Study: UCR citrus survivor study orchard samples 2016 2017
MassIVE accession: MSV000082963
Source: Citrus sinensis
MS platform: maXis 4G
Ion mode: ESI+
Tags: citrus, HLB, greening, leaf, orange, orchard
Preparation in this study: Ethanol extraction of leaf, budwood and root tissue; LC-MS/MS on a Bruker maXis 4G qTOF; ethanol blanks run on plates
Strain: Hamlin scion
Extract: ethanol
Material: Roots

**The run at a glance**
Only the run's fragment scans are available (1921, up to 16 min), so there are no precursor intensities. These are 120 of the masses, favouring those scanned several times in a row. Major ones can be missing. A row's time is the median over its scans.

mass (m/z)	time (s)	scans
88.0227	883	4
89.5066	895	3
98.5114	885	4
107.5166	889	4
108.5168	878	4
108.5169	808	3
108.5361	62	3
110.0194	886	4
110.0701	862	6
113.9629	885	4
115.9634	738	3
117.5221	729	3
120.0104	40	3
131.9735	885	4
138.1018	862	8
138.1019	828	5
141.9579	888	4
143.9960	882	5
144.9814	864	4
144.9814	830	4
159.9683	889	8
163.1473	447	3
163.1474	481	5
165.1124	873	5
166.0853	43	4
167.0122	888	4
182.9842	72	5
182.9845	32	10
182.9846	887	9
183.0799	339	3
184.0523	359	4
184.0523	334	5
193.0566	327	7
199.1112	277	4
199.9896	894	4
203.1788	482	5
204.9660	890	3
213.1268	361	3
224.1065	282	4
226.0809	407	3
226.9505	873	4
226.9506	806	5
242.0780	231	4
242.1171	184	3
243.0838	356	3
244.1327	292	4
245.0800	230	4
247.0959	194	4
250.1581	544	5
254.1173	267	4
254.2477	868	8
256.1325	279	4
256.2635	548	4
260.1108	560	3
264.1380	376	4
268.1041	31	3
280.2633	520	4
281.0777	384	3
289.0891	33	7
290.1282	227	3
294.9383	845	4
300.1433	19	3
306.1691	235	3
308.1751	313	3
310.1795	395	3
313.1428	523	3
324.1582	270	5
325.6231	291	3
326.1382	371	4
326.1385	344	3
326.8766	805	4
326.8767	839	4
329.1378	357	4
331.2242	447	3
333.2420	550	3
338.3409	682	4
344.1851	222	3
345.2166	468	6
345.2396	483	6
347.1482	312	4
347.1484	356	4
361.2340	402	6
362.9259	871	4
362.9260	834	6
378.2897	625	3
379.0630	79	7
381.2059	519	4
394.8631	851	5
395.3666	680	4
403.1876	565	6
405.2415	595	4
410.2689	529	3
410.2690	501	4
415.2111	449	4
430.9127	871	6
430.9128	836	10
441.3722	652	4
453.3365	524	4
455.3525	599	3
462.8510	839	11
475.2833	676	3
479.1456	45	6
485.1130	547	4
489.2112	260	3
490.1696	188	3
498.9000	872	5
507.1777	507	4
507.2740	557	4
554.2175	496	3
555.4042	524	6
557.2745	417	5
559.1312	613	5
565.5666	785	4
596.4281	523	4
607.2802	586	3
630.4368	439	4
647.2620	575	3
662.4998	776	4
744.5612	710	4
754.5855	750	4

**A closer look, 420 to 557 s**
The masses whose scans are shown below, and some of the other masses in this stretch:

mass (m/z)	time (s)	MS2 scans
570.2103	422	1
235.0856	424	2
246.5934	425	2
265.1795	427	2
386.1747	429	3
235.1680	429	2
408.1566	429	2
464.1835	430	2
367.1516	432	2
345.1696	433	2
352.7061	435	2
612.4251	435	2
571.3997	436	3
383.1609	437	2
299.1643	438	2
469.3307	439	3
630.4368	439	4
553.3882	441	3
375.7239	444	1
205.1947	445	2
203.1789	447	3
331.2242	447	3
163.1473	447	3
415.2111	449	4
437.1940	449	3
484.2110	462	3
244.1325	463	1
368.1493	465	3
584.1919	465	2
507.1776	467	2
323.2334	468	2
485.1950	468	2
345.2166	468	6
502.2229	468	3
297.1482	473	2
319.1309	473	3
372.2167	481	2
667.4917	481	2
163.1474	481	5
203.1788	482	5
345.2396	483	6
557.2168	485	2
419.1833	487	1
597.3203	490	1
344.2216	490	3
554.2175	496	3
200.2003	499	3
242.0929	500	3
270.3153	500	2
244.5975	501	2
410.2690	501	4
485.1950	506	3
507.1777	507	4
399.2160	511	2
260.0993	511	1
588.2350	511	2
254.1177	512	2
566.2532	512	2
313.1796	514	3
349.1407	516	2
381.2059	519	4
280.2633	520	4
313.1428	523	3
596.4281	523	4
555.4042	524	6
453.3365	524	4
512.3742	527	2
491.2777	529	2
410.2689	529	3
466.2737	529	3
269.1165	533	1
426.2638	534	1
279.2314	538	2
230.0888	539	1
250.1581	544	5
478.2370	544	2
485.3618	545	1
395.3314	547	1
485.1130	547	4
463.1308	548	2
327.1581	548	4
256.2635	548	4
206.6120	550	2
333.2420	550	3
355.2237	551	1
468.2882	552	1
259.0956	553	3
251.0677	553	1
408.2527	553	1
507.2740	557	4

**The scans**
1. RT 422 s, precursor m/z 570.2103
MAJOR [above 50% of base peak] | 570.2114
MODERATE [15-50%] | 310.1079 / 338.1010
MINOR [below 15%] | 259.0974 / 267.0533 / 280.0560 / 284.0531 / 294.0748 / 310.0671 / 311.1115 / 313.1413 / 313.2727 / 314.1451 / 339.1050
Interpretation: Formula candidates: C26H37NO11P+ 0.43. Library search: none.

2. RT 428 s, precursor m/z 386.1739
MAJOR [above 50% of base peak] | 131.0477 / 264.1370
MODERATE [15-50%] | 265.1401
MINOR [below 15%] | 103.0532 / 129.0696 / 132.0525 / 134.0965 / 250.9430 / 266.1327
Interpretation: Ion C25H24NO3+, likely [M+H]+ of C25H23NO3; structure open. (p = 0.81)

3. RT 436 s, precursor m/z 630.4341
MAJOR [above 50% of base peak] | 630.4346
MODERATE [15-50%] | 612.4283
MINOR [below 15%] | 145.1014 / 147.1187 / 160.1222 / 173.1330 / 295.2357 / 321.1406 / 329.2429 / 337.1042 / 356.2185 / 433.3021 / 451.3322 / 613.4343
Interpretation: Ion formula probably C37H60NO7+. A better scan would help confirm this. (p = 0.69)

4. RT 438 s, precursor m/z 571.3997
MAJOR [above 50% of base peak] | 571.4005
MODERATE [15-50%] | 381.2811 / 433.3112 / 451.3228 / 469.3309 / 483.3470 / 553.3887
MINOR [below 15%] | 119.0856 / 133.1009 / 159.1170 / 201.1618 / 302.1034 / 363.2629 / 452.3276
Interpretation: Ion formula C35H55O6+; adduct and structure open. (p = 0.99)

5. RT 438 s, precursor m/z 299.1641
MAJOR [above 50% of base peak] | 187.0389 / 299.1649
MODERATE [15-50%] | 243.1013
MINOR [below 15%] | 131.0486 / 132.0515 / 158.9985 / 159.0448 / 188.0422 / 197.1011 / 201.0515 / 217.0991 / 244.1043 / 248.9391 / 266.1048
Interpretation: Ion C19H23O3+, likely [M+H]+ of C19H22O3; structure open. (p = 0.91).
Candidates for C19H22O3 [M+H]+, with the chance of each:
14% 7-hydroxy-6,8-bis(3-methylbut-2-enyl)chromen-2-one, CC(C)=CCc1cc2ccc(=O)oc2c(CC=C(C)C)c1O
86% none of these

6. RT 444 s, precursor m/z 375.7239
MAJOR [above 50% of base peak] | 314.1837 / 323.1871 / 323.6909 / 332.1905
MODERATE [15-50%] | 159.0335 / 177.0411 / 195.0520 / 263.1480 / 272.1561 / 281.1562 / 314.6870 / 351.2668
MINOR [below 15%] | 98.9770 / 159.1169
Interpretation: By mass alone: 159.1169 C12H15+. Formula: undetermined. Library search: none.

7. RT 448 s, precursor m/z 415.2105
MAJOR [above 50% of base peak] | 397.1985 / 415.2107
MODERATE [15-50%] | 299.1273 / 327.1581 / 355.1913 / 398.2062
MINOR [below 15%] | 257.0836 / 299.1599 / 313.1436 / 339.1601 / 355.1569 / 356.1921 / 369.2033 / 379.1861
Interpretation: Ion C24H31O6+, likely [M+H]+ of C24H30O6; structure open. (p = 0.97)

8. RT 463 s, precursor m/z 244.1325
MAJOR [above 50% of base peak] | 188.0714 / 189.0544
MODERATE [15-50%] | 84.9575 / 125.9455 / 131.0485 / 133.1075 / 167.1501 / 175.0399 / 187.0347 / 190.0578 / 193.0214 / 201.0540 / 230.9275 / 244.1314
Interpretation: Ion formula probably C15H18NO2+. Much of the strong signal is not assigned to this ion.

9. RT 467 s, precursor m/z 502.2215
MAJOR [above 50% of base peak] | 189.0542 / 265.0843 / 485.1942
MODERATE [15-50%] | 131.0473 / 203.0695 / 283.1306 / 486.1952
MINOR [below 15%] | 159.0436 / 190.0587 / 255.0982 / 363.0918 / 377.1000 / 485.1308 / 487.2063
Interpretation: Assigned ions: 485.1942 C30H29O6+, 265.0843 C17H13O3+, 189.0542 C11H9O3+. Ion C30H32NO6+, likely [M+NH4]+ of C30H28O6; structure open. (p = 0.98) Class: Coumarins and derivatives.

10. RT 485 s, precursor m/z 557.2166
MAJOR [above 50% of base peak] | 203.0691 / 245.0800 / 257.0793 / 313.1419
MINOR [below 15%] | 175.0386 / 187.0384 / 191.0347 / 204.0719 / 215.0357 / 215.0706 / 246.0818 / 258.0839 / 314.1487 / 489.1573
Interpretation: Fragments: 313.1419 C19H21O4+, 257.0793 C15H13O4+. Ion C33H33O8+, likely [M+H]+ of C33H32O8; structure open. (p = 0.97). Class: Coumarins and derivatives.
Candidates for C33H32O8 [M+H]+, with the chance of each:
19% C=CC(C)(C)c1c2c(c(OC3c4c(ccc5ccc(=O)oc45)OC(C)(C)C3O)c3ccc(=O)oc13)C=CC(C)(C)O2
81% none of these

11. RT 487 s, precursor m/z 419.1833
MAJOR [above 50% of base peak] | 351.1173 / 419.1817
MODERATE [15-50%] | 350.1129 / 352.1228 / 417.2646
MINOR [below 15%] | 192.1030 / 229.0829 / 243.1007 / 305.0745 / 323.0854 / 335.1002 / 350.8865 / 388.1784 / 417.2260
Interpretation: Ion C24H28NaO5+, likely [M+Na]+ of C24H28O5; structure open. A better scan would help confirm this. (p = 0.88)

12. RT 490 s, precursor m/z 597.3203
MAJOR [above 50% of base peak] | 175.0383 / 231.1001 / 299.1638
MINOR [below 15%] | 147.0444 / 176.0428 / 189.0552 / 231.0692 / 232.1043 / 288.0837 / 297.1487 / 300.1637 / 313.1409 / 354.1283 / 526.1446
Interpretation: Ion formula C38H45O6+; adduct and structure open. (p = 0.96) Class: Coumarins and derivatives.

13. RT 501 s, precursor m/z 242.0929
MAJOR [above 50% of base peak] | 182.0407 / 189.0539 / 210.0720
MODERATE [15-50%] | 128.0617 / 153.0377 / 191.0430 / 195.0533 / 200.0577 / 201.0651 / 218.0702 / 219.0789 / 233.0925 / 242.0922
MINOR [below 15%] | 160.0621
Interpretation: Formula: undetermined. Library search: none.

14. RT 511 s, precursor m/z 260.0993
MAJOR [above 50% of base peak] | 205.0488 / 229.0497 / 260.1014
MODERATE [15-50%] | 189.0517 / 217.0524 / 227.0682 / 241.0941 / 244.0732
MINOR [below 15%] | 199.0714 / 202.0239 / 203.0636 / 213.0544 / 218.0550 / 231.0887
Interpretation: Ion C15H15O4+, likely [M+H]+ of C15H14O4; structure open. The selected precursor is its M+1 isotope peak. (p = 0.72)

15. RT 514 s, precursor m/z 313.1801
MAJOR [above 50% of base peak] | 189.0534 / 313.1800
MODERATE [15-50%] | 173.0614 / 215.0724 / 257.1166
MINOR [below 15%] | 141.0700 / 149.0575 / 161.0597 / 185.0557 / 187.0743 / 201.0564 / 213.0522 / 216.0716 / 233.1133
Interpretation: Precursor loses C4H8 to 257.1166. Ion C20H25O3+, likely [M+H]+ of C20H24O3; structure open. A better scan would help confirm this. (p = 0.76).
Candidates for C20H24O3 [M+H]+, with the chance of each:
4% C=CC(C)(C)c1cc2ccc(OC)c(CC=C(C)C)c2oc1=O
4% 4-[(2E)-3,7-dimethylocta-2,6-dienyl]-3-methoxychromen-2-one, COc1c(CC=C(C)CCC=C(C)C)c2ccccc2oc1=O
3% 7-hydroxy-2-methyl-6,8-bis(3-methylbut-2-enyl)chromen-4-one, CC(C)=CCc1cc2c(=O)cc(C)oc2c(CC=C(C)C)c1O
89% none of these

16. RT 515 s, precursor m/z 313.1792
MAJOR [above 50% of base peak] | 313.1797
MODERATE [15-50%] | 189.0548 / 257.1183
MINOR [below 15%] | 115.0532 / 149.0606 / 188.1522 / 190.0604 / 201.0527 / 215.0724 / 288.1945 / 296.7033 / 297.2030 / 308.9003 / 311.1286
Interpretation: Assigned product ions: 257.1183 C16H17O3+, 201.0527 C12H9O3+, 189.0548 C11H9O3+, 149.0606 C9H9O2+, 115.0532 C9H7+. Ion formula C20H25O3+; adduct and structure open. (p = 0.95)

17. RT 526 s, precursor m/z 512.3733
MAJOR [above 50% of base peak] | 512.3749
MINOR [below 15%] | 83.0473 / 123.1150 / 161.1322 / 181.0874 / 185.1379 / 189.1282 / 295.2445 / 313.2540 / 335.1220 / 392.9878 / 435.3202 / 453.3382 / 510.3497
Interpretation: By mass alone: 161.1322 C12H17+. Formula: undetermined. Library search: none.

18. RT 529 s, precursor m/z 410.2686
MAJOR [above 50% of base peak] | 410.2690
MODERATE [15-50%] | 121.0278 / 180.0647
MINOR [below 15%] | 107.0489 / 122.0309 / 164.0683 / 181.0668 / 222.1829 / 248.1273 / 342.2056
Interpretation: Ion formula probably C26H36NO3+. (p = 0.81)

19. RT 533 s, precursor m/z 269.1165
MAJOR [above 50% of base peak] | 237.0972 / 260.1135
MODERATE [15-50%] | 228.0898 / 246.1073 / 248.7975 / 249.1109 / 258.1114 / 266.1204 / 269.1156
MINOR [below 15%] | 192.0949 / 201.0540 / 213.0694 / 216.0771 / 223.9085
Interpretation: Precursor loses HF to 249.1109, C5H8 to 201.0540. Formula: undetermined. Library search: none.

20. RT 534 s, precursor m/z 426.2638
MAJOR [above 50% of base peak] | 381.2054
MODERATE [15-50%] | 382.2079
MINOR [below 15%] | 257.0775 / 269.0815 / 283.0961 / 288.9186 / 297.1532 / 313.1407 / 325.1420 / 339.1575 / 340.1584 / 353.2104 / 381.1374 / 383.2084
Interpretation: Precursor loses C2H7N to 381.2054. Ion formula probably C26H36NO4+. A better scan would help confirm this. (p = 0.72)

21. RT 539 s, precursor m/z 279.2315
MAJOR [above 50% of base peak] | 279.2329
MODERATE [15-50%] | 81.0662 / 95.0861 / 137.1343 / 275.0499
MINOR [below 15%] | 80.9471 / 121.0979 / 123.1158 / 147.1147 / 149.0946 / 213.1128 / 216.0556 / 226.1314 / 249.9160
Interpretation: Ion formula probably C18H31O2+.

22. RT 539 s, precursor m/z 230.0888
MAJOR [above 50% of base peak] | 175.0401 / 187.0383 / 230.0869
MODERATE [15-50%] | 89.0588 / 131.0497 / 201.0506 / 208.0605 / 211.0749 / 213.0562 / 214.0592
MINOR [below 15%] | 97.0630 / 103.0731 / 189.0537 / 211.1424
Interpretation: Ion C14H13O3+, likely [M+H]+ of C14H12O3; structure open. The selected precursor is its M+1 isotope peak. (p = 0.86)

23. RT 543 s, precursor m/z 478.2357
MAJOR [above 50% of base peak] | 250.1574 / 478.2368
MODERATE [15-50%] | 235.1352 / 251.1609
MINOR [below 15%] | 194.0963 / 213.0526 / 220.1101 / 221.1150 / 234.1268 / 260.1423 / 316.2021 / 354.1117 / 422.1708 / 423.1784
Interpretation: Likely siloxane background ion. A better scan would help confirm this. (p = 0.93)

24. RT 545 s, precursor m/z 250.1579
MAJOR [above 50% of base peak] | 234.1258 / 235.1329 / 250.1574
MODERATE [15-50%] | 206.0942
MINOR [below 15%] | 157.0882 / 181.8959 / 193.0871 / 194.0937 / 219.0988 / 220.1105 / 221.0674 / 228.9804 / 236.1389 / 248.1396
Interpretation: Precursor loses C4H8 to 194.0937. Ion C18H20N+, likely [M+H]+ of C18H19N; structure open.

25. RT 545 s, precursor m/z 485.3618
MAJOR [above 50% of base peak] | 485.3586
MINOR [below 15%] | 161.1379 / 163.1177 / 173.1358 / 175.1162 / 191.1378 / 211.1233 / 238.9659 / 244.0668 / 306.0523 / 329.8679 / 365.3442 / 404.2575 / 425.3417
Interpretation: Precursor loses C2H4O2 to 425.3417. Ion formula probably C31H49O4+.

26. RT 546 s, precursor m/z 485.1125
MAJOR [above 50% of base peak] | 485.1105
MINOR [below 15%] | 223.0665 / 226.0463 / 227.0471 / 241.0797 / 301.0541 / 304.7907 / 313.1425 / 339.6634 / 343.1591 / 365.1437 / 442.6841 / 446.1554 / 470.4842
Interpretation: Ion formula probably C23H21F3N2NaO3S+. This ion alone may not settle the call.

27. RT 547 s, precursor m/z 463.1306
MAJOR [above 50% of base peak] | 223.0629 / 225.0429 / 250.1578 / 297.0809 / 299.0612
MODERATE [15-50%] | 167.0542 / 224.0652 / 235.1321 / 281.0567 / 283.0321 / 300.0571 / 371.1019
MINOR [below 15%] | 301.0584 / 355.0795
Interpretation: Likely siloxane background ion. (p = 0.95)

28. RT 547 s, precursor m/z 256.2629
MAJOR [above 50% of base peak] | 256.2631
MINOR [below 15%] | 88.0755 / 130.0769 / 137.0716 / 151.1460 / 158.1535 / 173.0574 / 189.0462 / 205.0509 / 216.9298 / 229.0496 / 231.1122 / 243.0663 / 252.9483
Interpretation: Ion formula probably C16H34NO+. A better scan would help confirm this.

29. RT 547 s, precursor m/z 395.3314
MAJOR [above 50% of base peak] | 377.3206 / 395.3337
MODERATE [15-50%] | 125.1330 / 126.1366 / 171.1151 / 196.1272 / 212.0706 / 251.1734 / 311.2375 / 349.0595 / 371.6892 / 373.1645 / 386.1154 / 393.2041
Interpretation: Precursor loses H2O to 377.3206. Ion formula probably C28H43O+. Much of the strong signal is not assigned to this ion.

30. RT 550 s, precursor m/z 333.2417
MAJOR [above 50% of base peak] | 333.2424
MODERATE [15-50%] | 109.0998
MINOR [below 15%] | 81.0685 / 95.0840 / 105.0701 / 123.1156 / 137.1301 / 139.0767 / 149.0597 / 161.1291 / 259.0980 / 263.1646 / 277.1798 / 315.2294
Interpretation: Ion formula probably C21H33O3+. (p = 0.86)

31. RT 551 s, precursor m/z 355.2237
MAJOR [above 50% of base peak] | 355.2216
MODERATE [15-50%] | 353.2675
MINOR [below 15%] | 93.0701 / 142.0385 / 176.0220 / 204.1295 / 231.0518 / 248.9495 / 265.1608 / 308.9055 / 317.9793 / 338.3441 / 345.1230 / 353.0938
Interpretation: Ion formula probably C21H32NaO3+. This ion alone may not settle the call.

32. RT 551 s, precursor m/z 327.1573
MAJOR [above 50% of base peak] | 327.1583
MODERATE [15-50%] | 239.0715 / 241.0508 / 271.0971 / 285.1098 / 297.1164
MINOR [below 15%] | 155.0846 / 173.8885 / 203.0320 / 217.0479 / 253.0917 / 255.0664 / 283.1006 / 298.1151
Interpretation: Precursor loses C3H6 to 285.1098. Ion formula probably C20H23O4+. (p = 0.85).
Candidates for C20H22O4 [M+H]+, with the chance of each:
23% Dentatin, C=CC(C)(C)c1c2c(c(OC)c3ccc(=O)oc13)C=CC(C)(C)O2
13% C=CCc1cc(OC)c(O)c(-c2cc(CC=C)c(O)c(OC)c2)c1
8% C=CCc1cc(O)c(O)c(-c2cc(CC=C)cc(OC)c2OC)c1
4% C=CCc1cc(O)c(-c2c(O)cc(CC=C)cc2OC)c(OC)c1
52% none of these

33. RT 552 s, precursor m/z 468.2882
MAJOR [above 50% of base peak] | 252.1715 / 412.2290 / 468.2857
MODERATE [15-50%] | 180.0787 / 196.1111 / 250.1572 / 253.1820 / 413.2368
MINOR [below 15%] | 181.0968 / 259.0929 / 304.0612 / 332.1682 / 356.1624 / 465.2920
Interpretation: Formula candidates: C24H42N3O4S+ 0.08. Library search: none.

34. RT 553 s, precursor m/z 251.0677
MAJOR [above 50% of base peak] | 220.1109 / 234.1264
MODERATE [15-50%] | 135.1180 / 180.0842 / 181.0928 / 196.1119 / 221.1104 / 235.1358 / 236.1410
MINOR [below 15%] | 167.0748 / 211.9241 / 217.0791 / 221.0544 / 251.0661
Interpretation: Ion formula C14H12NaO3+; adduct and structure open. This ion alone may not settle the call. Much of the strong signal is not assigned to this ion.

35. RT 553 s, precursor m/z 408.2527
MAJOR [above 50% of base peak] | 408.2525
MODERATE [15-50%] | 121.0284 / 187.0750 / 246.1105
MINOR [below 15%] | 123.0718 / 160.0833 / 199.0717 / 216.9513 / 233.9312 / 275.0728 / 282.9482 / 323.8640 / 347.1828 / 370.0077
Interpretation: Ion formula probably C26H34NO3+.

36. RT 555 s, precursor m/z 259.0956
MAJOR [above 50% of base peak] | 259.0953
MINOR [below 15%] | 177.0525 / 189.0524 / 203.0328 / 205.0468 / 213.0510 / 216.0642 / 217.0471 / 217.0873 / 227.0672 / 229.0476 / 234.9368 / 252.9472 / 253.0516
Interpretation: Precursor loses C3H6 to 217.0471, C4H8 to 203.0328. Ion formula C15H15O4+; adduct and structure open.

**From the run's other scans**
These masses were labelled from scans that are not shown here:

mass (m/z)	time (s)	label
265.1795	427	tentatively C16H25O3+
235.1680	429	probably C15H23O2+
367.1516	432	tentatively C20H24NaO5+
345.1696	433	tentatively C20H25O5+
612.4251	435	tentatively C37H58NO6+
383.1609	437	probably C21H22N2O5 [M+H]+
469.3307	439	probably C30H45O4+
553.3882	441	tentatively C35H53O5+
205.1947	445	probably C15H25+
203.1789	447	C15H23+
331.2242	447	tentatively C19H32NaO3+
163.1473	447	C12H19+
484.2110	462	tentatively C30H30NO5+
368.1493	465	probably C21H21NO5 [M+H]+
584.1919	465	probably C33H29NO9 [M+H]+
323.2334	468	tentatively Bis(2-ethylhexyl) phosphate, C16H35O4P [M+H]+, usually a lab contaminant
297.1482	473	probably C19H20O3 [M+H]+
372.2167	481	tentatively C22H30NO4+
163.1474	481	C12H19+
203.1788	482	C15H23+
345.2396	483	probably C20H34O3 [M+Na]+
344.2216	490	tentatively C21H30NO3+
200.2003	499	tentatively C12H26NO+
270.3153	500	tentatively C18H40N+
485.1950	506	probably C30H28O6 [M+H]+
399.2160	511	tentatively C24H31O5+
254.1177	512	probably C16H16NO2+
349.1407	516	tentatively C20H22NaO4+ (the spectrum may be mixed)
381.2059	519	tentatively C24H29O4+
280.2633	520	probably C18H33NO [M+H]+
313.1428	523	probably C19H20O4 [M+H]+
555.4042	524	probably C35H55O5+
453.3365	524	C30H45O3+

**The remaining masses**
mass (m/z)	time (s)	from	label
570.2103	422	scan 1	unknown
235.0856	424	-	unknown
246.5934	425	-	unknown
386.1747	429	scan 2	probably C25H23NO3 [M+H]+
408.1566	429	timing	probably [M+Na]+ of the molecule that gives 386.1747 (C25H23NO3)
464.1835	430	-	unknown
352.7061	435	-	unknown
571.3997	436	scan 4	C35H55O6+
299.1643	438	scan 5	probably C19H22O3 [M+H]+
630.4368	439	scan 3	tentatively C37H60NO7+
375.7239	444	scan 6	unknown
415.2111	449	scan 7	probably C24H30O6 [M+H]+
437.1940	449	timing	probably [M+Na]+ of the molecule that gives 415.2111 (C24H30O6)
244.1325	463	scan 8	tentatively C15H18NO2+ (the spectrum may be mixed)
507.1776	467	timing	probably [M+Na]+ of the molecule that gives 502.2229 (C30H28O6)
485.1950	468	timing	probably [M+H]+ of the molecule that gives 502.2229 (C30H28O6)
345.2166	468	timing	probably [M+Na]+ of the molecule that gives 323.2334 (tentatively Bis(2-ethylhexyl) phosphate), usually a lab contaminant
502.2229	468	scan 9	probably C30H28O6 [M+NH4]+
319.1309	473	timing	probably [M+Na]+ of the molecule that gives 297.1482 (C19H20O3)
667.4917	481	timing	probably [2M+Na]+ of the molecule that gives 345.2396 (C20H34O3)
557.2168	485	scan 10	probably C33H32O8 [M+H]+
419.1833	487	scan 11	probably C24H28O5 [M+Na]+
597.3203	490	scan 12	C38H45O6+
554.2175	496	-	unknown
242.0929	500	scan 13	unknown
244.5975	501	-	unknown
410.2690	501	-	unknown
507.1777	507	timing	probably [M+Na]+ of the molecule that gives 485.1950 (C30H28O6)
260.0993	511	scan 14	perhaps an isotope peak of C15H15O4+
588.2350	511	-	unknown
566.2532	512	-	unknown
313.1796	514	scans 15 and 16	probably C20H24O3 [M+H]+
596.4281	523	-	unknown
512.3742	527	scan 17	unknown
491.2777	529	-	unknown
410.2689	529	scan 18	tentatively C26H36NO3+
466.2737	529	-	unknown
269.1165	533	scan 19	unknown
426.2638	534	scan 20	tentatively C26H36NO4+
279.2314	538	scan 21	tentatively C18H31O2+
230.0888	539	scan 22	perhaps an isotope peak of C14H13O3+
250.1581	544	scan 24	probably C18H19N [M+H]+
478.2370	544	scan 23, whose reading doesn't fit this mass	unknown
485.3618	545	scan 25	tentatively C31H49O4+
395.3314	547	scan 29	tentatively C28H43O+ (the spectrum may be mixed)
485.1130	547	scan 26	tentatively C23H21F3N2NaO3S+
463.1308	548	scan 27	probably a siloxane background ion
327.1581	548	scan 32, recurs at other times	tentatively C20H23O4+ (perhaps background, or a peak's tail)
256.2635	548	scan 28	tentatively C16H34NO+
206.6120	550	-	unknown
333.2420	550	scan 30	tentatively C21H33O3+
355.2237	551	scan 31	tentatively C21H32NaO3+
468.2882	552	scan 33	unknown
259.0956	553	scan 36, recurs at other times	probably C15H15O4+ (perhaps background, or a peak's tail)
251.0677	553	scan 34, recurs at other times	probably C14H12NaO3+ (the spectrum may be mixed) (perhaps background, or a peak's tail)
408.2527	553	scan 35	tentatively C26H34NO3+
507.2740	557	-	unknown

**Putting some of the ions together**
- At 429 s, 2 masses probably come from one molecule, C25H23NO3: 386.1747 [M+H]+ and 408.1566 [M+Na]+.
- At 449 s, 2 masses probably come from one molecule, C24H30O6: 415.2111 [M+H]+ and 437.1940 [M+Na]+.
- At 468 s, 2 masses probably come from one molecule, tentatively Bis(2-ethylhexyl) phosphate (C16H35O4P), usually a lab contaminant: 323.2334 [M+H]+ and 345.2166 [M+Na]+.
- At 468 s, 3 masses probably come from one molecule, C30H28O6: 502.2229 [M+NH4]+, 485.1950 [M+H]+ and 507.1776 [M+Na]+.
- At 473 s, 2 masses probably come from one molecule, C19H20O3: 297.1482 [M+H]+ and 319.1309 [M+Na]+.
- At 483 s, 2 masses probably come from one molecule, C20H34O3: 345.2396 [M+Na]+ and 667.4917 [2M+Na]+.
- At 506 s, 2 masses probably come from one molecule, C30H28O6: 485.1950 [M+H]+ and 507.1777 [M+Na]+.